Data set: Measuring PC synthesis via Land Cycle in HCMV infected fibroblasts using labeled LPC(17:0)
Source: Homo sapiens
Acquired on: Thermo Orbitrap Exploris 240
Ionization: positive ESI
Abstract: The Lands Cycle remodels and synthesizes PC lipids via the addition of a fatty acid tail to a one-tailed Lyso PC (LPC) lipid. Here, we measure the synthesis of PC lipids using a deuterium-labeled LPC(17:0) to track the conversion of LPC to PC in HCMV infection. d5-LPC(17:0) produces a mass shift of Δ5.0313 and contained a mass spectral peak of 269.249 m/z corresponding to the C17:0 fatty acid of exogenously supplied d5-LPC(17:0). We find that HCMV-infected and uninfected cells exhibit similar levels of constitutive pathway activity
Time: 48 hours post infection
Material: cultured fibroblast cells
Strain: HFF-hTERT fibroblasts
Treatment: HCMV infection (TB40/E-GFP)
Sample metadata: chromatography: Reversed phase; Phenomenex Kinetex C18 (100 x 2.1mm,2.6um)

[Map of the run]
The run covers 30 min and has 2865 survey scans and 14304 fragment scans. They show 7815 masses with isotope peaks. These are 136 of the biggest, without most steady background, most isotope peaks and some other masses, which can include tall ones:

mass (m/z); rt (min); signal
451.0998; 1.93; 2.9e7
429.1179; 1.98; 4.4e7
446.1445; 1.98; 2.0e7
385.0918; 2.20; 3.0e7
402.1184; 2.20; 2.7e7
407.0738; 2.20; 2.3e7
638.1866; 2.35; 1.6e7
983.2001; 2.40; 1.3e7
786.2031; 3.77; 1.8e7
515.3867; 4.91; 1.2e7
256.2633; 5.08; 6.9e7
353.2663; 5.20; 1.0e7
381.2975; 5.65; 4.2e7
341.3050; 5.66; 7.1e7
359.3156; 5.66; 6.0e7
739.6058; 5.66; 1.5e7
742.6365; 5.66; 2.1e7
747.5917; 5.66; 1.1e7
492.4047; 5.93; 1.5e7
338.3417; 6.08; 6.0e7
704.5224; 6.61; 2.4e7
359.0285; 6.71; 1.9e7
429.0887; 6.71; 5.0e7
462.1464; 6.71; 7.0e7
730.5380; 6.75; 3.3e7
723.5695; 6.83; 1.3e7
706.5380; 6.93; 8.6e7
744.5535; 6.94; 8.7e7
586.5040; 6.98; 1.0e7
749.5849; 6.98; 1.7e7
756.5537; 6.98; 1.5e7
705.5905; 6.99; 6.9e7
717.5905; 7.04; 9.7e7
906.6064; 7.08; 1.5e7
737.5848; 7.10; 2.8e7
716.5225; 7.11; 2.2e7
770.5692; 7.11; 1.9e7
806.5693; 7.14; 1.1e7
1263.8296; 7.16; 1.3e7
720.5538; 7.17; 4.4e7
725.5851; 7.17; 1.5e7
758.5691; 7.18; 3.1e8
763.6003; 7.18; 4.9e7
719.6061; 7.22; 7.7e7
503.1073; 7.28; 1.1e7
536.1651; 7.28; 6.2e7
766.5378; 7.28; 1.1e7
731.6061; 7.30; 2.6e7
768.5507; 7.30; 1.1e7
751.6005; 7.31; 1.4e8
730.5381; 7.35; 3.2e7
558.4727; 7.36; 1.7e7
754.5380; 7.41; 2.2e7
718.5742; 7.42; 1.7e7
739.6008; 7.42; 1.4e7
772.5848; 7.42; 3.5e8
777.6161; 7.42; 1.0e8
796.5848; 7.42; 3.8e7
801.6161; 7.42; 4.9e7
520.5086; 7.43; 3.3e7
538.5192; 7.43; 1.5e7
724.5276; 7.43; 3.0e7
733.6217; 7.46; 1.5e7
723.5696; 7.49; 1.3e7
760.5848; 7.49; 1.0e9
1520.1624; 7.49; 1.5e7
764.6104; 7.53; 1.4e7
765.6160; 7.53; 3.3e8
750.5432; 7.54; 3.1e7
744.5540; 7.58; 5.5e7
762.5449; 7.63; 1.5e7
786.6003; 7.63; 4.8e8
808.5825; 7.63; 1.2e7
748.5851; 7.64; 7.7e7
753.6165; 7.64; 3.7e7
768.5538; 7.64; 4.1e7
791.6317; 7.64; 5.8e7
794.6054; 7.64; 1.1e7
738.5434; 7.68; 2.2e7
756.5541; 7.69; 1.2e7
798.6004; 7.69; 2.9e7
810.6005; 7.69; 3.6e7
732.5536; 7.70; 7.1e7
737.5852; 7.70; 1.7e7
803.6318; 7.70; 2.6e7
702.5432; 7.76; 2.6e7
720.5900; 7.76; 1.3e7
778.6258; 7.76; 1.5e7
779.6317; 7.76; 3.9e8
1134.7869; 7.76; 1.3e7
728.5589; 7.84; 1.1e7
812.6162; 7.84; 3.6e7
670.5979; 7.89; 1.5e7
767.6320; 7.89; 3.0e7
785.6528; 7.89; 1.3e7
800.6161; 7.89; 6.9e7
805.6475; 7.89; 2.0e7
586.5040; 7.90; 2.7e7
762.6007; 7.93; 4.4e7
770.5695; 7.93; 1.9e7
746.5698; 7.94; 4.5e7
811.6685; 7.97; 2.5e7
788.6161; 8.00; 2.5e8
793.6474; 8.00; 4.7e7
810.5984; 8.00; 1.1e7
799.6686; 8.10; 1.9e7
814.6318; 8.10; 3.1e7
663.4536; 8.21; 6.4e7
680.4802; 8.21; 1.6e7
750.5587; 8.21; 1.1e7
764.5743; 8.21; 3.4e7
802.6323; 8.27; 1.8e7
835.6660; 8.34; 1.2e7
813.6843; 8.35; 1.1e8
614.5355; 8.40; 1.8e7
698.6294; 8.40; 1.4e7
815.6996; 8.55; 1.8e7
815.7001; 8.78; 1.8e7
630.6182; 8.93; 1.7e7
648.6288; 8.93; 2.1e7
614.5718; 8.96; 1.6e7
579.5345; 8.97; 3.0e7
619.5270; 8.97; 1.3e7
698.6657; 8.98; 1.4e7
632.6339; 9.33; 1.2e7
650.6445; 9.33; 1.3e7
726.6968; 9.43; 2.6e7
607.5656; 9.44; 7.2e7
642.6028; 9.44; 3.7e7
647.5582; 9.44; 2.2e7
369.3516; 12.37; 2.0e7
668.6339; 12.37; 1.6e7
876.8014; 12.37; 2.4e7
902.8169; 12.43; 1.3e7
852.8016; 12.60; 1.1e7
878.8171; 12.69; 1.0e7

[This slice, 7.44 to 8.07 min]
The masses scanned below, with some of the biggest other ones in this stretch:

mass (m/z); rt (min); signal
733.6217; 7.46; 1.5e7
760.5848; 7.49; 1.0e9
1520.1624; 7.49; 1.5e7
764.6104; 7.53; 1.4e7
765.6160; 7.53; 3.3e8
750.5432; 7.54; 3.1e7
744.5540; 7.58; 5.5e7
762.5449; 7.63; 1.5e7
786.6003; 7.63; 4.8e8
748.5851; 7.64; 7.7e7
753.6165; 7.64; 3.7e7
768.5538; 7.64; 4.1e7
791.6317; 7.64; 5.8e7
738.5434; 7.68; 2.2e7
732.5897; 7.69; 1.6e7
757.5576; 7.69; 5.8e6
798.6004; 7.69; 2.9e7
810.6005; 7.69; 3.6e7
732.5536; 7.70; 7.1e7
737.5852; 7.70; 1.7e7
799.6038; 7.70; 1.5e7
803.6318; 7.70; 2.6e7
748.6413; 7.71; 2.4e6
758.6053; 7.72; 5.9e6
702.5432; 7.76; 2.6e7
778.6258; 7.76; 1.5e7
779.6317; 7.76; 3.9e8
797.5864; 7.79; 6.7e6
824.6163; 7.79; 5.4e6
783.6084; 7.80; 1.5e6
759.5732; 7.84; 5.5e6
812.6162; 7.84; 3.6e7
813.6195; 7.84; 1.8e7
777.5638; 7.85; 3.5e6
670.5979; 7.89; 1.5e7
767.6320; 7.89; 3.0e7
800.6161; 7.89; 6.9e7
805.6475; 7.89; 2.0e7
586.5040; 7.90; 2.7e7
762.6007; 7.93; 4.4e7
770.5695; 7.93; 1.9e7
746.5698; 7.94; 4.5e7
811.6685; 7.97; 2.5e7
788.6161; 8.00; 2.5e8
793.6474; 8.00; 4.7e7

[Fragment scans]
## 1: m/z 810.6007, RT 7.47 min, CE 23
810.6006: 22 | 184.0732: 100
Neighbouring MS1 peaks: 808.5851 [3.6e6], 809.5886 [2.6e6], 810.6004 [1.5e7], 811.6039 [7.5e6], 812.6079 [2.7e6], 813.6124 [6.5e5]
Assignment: Likely formula C46H84NO8P ([M+H]+, ion C46H85NO8P+).
Annotated peaks:
  184.0732 C5H15NO4P+
  810.6006 C46H85NO8P+ precursor

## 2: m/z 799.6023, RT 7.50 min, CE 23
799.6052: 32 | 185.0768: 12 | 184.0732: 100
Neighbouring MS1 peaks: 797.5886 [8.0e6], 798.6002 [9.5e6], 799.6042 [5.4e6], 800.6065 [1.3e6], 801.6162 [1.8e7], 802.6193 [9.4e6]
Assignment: Ion formula probably C45H85NO8P+.

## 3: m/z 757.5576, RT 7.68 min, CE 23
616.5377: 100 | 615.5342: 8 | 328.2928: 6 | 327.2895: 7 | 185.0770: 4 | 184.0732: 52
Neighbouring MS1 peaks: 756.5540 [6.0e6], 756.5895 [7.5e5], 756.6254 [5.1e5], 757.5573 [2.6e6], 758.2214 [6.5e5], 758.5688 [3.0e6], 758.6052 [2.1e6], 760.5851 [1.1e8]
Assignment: Composition C42H79NO8P+; not identified further. What was isolated is the M+1 isotope of that ion.

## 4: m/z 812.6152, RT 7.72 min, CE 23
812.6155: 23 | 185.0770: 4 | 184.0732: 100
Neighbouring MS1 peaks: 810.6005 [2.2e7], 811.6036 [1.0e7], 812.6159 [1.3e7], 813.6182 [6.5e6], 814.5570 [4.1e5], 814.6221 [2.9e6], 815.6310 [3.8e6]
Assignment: Ion formula probably C46H87NO8P+.
Annotated peaks:
  184.0732 C5H15NO4P+
  812.6155 C46H87NO8P+ precursor

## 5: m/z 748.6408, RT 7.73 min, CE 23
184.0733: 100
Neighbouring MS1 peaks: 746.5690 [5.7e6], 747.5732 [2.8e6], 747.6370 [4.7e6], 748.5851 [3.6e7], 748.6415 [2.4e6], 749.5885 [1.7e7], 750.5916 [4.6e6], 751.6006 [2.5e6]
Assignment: Lipid SM 37:0;O2 (C42H87N2O6P, [M+H]+); chains and positions are not fixed. What was isolated is the M+1 isotope of that ion. The spectrum may be mixed.

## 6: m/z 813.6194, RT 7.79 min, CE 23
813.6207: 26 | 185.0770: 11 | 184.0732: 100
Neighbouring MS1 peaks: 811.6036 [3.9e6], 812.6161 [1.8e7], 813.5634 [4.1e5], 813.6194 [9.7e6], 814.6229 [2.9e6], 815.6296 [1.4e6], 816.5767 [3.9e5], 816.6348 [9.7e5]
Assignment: Lipid PC 38:3 (C46H86NO8P, [M+H]+); chains and positions are not fixed. What was isolated is the M+1 isotope of that ion.

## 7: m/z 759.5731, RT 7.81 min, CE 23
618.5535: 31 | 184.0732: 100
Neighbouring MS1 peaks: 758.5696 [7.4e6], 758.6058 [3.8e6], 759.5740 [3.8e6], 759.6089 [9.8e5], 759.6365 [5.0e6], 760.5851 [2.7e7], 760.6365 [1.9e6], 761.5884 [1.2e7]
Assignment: Composition C42H81NO8P+; not identified further. What was isolated is the M+1 isotope of that ion. The spectrum may be mixed.

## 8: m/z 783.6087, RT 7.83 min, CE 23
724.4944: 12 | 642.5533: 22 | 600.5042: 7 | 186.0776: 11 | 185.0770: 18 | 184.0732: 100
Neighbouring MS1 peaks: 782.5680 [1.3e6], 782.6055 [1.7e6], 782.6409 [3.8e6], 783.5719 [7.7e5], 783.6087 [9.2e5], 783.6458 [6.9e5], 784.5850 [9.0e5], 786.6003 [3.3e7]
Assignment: Ion formula probably C45H85NO7P+. What was isolated is the M+1 isotope of that ion. The spectrum may be mixed.

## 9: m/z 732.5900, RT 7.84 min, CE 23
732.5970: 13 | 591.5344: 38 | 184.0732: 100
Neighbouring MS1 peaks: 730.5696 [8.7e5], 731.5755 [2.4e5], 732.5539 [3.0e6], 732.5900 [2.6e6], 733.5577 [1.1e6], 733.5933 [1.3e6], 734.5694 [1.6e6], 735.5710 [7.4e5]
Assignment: Likely the lipid PC O-33:1 (C41H82NO7P, [M+H]+). The spectrum may be mixed.
Annotated peaks:
  184.0732 C5H15NO4P+
  591.5344 C38H71O4+
  732.5970 C41H83NO7P+ precursor

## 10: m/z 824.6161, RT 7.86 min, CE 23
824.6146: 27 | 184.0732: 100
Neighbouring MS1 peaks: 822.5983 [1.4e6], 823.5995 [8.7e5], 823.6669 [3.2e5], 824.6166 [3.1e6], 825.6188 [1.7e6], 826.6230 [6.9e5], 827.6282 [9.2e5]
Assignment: Likely formula C47H86NO8P ([M+H]+, ion C47H87NO8P+). Likely class: Glycerophospholipids.
Annotated peaks:
  184.0732 C5H15NO4P+
  824.6146 C47H87NO8P+ precursor

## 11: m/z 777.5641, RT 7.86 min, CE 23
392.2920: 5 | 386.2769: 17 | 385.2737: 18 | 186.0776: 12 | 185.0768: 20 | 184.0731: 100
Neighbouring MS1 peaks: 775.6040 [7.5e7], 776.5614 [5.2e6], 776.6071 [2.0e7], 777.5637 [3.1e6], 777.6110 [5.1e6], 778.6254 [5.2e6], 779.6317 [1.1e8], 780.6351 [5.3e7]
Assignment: Ion formula probably C45H79NO7P+. What was isolated is the M+1 isotope of that ion. The spectrum may be mixed.

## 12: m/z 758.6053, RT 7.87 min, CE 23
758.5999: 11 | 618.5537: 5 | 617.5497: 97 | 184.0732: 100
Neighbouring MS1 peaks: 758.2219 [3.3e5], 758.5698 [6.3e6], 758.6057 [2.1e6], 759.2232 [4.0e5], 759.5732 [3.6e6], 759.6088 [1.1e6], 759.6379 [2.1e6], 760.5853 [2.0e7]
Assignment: Likely formula C43H84NO7P ([M+H]+, ion C43H85NO7P+). The spectrum may be mixed.
Annotated peaks:
  184.0732 C5H15NO4P+
  617.5497 C40H73O4+
  758.5999 C43H85NO7P+ precursor

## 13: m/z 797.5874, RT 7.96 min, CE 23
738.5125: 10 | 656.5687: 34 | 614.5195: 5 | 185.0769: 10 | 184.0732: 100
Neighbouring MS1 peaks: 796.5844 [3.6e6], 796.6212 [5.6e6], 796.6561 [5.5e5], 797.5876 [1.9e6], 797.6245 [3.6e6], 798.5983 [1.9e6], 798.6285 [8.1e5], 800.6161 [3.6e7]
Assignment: Composition C45H83NO8P+; not identified further. What was isolated is the M+1 isotope of that ion. The spectrum may be mixed.

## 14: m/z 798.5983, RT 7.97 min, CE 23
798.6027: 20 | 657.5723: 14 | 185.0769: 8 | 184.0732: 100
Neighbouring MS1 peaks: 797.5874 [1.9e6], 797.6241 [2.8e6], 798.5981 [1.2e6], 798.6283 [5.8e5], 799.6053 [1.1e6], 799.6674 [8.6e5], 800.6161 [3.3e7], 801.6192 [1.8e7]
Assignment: Ion formula probably C45H85NO8P+. This scan alone may not settle the call.
Annotated peaks:
  184.0732 C5H15NO4P+
  798.6027 C45H85NO8P+ precursor

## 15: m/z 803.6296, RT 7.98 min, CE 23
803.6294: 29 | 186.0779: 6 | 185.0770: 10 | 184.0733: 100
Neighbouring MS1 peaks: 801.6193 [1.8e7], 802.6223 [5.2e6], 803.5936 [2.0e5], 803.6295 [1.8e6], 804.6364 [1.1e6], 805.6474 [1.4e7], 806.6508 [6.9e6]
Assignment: Ion formula probably C44H88N2O8P+. Another ion of the same compound would help confirm this.
Annotated peaks:
  184.0733 C5H15NO4P+
  803.6294 C44H88N2O8P+ precursor

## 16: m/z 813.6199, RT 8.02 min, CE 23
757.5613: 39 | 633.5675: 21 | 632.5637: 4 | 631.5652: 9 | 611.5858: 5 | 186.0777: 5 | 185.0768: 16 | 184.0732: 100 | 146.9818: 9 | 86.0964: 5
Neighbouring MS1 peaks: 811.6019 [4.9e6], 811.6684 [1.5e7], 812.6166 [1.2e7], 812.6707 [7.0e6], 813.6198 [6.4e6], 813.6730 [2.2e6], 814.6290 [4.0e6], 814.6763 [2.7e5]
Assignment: Lipid PC 38:3 (C46H86NO8P, [M+H]+); chains and positions are not fixed. What was isolated is the M+1 isotope of that ion.

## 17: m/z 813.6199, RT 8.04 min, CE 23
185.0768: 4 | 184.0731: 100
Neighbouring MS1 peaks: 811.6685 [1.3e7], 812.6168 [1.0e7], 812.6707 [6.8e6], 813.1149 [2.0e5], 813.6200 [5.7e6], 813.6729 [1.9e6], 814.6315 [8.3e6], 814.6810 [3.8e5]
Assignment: Lipid PC 38:3 (C46H86NO8P, [M+H]+); chains and positions are not fixed. What was isolated is the M+1 isotope of that ion.

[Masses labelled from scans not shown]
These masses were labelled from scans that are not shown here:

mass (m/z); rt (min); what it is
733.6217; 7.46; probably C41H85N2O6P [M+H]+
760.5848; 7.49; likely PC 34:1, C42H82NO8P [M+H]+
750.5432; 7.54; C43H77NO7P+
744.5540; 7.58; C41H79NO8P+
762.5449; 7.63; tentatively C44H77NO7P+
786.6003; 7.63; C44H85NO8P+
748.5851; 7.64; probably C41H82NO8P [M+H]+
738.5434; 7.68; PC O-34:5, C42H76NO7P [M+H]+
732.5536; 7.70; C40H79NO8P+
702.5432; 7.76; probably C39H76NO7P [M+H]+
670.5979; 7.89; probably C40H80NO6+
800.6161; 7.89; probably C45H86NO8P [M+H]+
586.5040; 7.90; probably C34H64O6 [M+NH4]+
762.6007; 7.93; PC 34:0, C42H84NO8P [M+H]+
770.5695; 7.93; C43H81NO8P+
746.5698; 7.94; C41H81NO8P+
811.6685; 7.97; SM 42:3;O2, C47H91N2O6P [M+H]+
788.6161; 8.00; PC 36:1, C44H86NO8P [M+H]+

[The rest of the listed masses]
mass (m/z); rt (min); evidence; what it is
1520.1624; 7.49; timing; probably [2M+H]+ of the molecule that gives 760.5848 (likely PC 34:1)
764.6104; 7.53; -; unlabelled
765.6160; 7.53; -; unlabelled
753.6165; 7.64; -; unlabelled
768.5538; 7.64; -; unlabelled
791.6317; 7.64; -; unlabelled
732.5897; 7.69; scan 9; likely PC O-33:1, C41H82NO7P [M+H]+ (the spectrum may be mixed)
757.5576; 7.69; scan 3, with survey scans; probably an isotope peak of 756.5541
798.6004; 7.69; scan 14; tentatively C45H85NO8P+
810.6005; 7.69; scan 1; probably C46H84NO8P [M+H]+
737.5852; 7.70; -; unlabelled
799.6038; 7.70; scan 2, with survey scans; probably an isotope peak of 798.6004
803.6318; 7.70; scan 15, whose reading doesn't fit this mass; unlabelled
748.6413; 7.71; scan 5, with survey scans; probably an isotope peak of 747.6371
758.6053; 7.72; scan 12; probably C43H84NO7P [M+H]+ (the spectrum may be mixed)
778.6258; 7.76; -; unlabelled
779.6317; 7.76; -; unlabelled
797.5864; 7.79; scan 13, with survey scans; probably an isotope peak of 796.5825
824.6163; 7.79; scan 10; probably C47H86NO8P [M+H]+
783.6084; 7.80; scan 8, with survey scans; probably an isotope peak of 782.6055
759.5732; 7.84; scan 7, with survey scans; probably an isotope peak of 758.5696
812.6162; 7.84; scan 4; tentatively C46H87NO8P+
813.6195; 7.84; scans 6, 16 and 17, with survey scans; probably an isotope peak of 812.6162
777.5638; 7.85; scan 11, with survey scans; probably an isotope peak of 776.5615
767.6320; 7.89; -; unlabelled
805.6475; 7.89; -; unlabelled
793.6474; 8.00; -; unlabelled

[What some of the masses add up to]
- At 7.49 min, 2 masses probably come from one molecule, likely PC 34:1 (C42H82NO8P): 760.5848 [M+H]+ and 1520.1624 [2M+H]+.